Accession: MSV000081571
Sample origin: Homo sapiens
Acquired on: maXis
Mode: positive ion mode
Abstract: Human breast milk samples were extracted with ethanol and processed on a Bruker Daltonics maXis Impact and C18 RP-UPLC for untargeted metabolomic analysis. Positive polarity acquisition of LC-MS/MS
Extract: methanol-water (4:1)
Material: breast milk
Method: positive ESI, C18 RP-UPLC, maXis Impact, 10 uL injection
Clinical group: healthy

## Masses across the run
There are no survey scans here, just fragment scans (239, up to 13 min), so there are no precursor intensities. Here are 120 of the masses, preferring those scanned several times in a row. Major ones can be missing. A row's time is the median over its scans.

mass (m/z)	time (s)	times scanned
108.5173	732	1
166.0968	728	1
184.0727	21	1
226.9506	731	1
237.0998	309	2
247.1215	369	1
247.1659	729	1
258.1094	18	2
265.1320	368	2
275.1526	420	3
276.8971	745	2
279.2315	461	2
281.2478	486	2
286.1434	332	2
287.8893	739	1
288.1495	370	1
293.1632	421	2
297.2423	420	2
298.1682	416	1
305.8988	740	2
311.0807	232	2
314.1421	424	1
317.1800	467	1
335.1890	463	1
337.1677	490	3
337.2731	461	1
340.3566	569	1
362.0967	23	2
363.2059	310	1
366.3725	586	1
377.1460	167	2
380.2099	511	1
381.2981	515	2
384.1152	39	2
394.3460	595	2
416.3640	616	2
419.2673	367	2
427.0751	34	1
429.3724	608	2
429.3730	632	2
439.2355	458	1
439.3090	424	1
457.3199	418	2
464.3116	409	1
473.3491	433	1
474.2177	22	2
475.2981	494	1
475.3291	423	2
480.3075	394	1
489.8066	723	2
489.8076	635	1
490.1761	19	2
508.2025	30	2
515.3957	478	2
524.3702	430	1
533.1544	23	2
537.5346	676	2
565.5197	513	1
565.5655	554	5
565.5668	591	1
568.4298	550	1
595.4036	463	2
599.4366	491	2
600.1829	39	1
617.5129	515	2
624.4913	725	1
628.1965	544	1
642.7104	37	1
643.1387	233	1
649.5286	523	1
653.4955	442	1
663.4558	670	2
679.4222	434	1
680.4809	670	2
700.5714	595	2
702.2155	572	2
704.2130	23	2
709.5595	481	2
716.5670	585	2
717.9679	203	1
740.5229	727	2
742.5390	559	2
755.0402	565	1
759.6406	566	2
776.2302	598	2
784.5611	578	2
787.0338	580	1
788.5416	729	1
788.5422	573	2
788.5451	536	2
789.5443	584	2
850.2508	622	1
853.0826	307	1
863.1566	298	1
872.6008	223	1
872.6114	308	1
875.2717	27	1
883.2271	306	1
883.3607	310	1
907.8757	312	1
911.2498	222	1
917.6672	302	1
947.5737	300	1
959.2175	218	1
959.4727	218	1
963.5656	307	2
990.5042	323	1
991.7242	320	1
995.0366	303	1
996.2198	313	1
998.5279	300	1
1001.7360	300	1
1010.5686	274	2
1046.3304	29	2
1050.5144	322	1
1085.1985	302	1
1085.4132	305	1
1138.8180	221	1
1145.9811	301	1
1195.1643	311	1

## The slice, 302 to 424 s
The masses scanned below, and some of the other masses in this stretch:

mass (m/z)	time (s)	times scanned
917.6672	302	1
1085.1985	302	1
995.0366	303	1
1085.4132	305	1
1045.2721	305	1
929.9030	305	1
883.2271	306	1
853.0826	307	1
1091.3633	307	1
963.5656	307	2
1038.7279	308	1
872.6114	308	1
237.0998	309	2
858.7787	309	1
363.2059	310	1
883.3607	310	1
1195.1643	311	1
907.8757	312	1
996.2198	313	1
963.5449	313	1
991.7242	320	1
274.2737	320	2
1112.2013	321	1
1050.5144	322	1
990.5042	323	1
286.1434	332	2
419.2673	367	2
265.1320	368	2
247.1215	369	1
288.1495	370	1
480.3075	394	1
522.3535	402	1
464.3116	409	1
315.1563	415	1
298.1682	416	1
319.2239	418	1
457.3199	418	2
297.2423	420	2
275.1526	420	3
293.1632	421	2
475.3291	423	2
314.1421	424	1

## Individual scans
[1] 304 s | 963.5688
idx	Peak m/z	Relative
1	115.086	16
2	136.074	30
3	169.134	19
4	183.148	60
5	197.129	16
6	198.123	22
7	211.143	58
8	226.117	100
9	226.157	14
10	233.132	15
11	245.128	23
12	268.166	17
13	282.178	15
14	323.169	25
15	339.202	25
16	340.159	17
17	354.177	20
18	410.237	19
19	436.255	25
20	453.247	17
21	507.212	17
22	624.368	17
Low-mass fragments fit 169.134 C9H17N2O+, 115.086 C5H11N2O+.

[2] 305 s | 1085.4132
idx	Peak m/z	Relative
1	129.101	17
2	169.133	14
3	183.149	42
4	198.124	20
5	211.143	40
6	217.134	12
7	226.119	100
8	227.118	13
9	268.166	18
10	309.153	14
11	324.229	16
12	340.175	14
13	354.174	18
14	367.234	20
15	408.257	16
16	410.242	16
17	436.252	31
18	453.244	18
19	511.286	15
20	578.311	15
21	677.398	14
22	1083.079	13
Not annotated.

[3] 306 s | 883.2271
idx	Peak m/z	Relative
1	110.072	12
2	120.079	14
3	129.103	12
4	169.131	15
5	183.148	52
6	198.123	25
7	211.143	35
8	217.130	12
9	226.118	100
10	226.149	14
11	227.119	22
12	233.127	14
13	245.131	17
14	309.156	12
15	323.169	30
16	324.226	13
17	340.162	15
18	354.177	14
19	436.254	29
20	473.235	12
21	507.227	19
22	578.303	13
Low-mass fragments fit 129.103 C6H13N2O+.

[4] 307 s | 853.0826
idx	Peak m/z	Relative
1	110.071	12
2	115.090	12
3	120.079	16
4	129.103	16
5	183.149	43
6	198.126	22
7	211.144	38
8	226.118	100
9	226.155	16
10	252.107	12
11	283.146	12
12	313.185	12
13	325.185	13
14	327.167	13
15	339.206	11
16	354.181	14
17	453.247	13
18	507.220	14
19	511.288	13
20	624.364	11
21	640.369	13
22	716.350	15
Low-mass fragments fit 129.103 C6H13N2O+, 110.071 C5H8N3+.

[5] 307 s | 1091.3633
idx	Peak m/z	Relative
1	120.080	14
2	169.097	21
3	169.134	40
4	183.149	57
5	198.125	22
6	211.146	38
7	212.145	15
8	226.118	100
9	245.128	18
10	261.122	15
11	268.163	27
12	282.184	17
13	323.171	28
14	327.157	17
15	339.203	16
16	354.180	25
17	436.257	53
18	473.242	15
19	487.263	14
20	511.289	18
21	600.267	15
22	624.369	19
Low-mass fragments fit 169.134 C9H17N2O+, 120.080 C8H10N+.

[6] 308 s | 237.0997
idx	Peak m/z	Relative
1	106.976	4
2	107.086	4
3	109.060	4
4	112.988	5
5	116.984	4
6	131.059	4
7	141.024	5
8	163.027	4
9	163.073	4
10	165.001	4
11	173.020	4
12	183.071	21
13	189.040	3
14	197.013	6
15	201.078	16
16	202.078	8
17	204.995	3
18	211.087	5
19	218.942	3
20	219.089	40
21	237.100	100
Mass differences fit H2O to 219.089, 2 H2O to 201.078. Low-mass fragments fit 107.086 C8H11+.

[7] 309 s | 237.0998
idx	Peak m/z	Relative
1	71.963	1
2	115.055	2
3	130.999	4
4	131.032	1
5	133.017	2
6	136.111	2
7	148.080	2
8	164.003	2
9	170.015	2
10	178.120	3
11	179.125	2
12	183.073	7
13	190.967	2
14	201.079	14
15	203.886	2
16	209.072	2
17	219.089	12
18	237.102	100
Mass differences fit H2O to 219.089, 2 H2O to 201.079.

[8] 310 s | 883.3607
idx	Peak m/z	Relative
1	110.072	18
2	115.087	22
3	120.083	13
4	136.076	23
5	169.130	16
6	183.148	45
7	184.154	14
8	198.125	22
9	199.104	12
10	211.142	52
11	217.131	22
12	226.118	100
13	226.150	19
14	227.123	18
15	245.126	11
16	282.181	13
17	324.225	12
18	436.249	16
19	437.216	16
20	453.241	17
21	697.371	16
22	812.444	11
Low-mass fragments fit 115.087 C5H11N2O+.

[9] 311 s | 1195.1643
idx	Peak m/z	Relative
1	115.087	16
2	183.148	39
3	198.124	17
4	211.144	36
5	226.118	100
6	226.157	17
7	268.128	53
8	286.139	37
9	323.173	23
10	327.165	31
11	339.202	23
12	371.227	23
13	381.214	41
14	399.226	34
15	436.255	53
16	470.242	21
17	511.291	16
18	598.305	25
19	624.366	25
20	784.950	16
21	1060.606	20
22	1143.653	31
Low-mass fragments fit 115.087 C5H11N2O+.

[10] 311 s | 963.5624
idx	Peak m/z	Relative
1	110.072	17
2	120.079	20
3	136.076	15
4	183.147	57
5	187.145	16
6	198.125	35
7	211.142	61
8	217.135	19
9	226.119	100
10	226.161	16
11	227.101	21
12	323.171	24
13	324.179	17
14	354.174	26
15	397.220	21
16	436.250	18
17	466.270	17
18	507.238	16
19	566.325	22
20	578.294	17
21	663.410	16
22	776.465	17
No annotation.

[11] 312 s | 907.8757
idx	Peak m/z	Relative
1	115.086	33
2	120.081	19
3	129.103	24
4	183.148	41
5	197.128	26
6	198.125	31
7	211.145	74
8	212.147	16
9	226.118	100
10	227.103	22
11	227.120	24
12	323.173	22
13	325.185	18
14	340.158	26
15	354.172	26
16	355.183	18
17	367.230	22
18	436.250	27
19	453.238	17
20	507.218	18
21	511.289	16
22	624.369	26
Low-mass fragments fit 129.103 C6H13N2O+, 120.081 C8H10N+, 115.086 C5H11N2O+. Commonly read as 120.081 (phenylalanine immonium), though other structures fit.

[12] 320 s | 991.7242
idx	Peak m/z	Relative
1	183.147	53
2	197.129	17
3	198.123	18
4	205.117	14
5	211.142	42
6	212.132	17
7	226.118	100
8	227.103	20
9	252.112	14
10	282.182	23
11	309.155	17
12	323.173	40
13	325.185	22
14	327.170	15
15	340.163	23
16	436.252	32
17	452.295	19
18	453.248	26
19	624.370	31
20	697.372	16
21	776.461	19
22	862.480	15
Not annotated.

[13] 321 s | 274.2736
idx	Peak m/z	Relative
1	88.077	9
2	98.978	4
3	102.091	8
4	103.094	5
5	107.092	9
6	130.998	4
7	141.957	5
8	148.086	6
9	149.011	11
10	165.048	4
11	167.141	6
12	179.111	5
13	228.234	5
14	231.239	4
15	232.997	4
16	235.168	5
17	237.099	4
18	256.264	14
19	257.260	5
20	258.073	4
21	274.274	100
The ion is C16H36NO2+.

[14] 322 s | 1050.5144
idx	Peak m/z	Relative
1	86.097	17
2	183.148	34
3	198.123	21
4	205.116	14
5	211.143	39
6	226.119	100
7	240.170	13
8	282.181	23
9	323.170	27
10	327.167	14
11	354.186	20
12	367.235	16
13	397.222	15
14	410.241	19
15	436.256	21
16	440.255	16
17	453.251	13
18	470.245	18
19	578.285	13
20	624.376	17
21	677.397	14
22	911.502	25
Low-mass fragments fit 86.097 C5H12N+. Commonly read as 86.097 (leucine or isoleucine immonium), though other structures fit.

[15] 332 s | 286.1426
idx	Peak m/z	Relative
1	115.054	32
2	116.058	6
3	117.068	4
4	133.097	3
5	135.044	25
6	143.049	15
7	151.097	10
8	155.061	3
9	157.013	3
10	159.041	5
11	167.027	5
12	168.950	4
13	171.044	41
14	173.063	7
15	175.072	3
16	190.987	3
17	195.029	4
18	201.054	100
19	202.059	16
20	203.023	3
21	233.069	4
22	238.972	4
The ion is C17H20NO3+. Estimated probability 0.97. Class: Benzodioxoles. A better scan would help confirm this.
Assigned peaks: 115.054 = C9H7+ (loss of C8H13NO3); 135.044 = C8H7O2+ (loss of C9H13NO); 143.049 = C10H7O+ (loss of C7H13NO2); 171.044 = C11H7O2+ (loss of C6H13NO); 201.054 = C12H9O3+ (loss of C5H11N)

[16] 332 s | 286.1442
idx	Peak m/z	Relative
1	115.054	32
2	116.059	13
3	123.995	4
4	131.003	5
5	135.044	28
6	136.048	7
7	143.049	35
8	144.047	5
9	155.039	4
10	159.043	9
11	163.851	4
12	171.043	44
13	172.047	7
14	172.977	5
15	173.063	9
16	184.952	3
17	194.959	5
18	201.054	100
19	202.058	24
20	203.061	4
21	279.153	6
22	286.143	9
The ion is C17H20NO3+. Estimated probability 0.98. Class: Benzodioxoles. A better scan would help confirm this.
Assigned peaks: 115.054 = C9H7+ (loss of C8H13NO3); 135.044 = C8H7O2+ (loss of C9H13NO); 143.049 = C10H7O+ (loss of C7H13NO2); 159.043 = C10H7O2+ (loss of C7H13NO); 201.054 = C12H9O3+ (loss of C5H11N); 286.143 = C17H20NO3+ precursor

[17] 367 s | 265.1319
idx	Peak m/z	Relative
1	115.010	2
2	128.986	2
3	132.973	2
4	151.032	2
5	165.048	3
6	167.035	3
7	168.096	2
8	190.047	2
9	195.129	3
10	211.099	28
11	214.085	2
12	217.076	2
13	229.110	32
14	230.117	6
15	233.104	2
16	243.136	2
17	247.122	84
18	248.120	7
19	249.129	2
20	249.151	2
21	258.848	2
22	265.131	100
Mass differences fit H2O to 247.122. Tentative formulas, best first: C10H22N2O4P+ 0.10.

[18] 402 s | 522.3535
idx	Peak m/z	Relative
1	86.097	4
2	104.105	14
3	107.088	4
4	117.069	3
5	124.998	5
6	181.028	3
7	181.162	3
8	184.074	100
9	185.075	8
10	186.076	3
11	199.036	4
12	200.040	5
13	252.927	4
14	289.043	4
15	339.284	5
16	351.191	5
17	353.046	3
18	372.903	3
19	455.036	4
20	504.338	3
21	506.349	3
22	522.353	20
The ion is C26H53NO7P+. Estimated probability 0.97. Class: Glycerophospholipids. A better scan would help confirm this.
Assigned peaks: 184.074 = C5H15NO4P+; 522.353 = C26H53NO7P+ precursor

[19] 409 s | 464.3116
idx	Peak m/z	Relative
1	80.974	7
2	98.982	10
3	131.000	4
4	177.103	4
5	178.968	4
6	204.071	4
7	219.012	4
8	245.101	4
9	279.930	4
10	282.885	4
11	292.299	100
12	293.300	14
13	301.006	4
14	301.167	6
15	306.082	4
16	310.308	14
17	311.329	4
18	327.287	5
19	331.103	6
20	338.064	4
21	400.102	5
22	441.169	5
Tentatively the lipid LPE O-18:2 (C23H46NO6P, [M+H]+). A better scan would help confirm this. Estimated probability 0.57.
Assigned peaks: 80.974 = H2O3P+; 292.299 = C20H38N+ (loss of C3H9O6P); 311.329 = C21H43O+ (loss of C2H4NO5P)

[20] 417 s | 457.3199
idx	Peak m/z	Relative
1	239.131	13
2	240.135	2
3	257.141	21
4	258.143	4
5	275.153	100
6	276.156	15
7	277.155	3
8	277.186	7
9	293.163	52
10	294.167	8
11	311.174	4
Tentative formulas, best first: C24H46N2O4P+ 0.11.

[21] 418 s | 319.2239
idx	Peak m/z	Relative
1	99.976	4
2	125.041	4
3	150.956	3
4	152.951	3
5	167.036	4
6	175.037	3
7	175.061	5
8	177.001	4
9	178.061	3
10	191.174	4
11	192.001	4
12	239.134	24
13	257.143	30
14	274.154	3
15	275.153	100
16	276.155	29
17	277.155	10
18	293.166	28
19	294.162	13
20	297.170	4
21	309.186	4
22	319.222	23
The ion is C18H32NaO3+. Another ion of the same compound would help confirm this. Much of the strong signal is not assigned to this ion.

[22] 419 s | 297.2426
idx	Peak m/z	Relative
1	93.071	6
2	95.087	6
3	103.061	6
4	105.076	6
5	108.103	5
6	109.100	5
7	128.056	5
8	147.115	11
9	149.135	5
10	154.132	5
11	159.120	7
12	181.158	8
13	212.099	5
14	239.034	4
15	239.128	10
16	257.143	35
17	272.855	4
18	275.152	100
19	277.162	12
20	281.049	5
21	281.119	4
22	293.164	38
The ion is C18H33O3+. A better scan would help confirm this. Much of the strong signal is not assigned to this ion.

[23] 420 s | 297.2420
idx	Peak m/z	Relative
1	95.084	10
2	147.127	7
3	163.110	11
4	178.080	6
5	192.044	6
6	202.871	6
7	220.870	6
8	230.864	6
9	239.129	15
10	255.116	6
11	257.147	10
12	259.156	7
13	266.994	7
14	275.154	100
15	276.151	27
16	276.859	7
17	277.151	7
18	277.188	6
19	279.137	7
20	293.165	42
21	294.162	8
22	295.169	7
Best ion formula, uncertain: C18H33O3+. A better scan would help confirm this. Much of the strong signal is not assigned to this ion.

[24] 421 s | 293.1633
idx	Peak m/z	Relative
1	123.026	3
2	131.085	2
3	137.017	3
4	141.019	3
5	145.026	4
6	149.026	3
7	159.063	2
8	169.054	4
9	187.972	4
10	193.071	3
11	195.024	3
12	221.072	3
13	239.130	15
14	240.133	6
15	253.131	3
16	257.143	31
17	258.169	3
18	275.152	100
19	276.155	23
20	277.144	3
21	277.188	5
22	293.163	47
Mass differences fit H2O to 275.152, 2 H2O to 257.143.

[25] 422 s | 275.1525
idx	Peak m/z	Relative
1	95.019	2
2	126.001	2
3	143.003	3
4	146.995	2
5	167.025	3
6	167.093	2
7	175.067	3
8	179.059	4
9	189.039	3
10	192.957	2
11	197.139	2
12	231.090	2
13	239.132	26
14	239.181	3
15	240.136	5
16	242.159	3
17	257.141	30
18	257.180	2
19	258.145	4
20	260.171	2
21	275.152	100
Mass differences fit H2O to 257.141, 2 H2O to 239.132.

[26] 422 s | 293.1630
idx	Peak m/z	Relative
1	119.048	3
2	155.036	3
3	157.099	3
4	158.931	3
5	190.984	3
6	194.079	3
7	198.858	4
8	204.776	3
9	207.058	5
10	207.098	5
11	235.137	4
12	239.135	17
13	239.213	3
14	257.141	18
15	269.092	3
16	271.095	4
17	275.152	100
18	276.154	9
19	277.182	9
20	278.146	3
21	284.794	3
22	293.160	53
Mass differences fit H2O to 275.152, 2 H2O to 257.141.

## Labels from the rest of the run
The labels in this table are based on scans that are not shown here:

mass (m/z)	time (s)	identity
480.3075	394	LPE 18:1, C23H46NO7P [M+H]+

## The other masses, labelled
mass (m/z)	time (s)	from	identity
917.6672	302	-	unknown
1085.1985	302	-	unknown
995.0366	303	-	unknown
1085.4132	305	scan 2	unknown
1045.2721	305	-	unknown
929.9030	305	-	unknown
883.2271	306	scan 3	unknown
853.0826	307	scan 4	unknown
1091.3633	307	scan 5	unknown
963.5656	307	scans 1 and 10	unknown
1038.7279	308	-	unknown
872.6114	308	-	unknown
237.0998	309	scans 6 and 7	unknown
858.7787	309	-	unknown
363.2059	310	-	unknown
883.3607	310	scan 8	unknown
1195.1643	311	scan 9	unknown
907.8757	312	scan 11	unknown
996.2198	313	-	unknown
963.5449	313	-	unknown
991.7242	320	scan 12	unknown
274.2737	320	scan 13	probably C16H36NO2+
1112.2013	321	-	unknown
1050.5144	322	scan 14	unknown
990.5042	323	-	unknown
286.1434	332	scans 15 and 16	probably C17H20NO3+
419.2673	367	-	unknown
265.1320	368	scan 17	unknown
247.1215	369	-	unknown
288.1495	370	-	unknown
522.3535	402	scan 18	probably C26H53NO7P+
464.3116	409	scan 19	tentatively LPE O-18:2, C23H46NO6P [M+H]+
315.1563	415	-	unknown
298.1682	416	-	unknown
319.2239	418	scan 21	probably C18H32NaO3+ (the spectrum may be mixed)
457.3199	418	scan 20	unknown
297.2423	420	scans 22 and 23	probably C18H33O3+ (the spectrum may be mixed)
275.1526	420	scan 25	unknown
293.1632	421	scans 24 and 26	unknown
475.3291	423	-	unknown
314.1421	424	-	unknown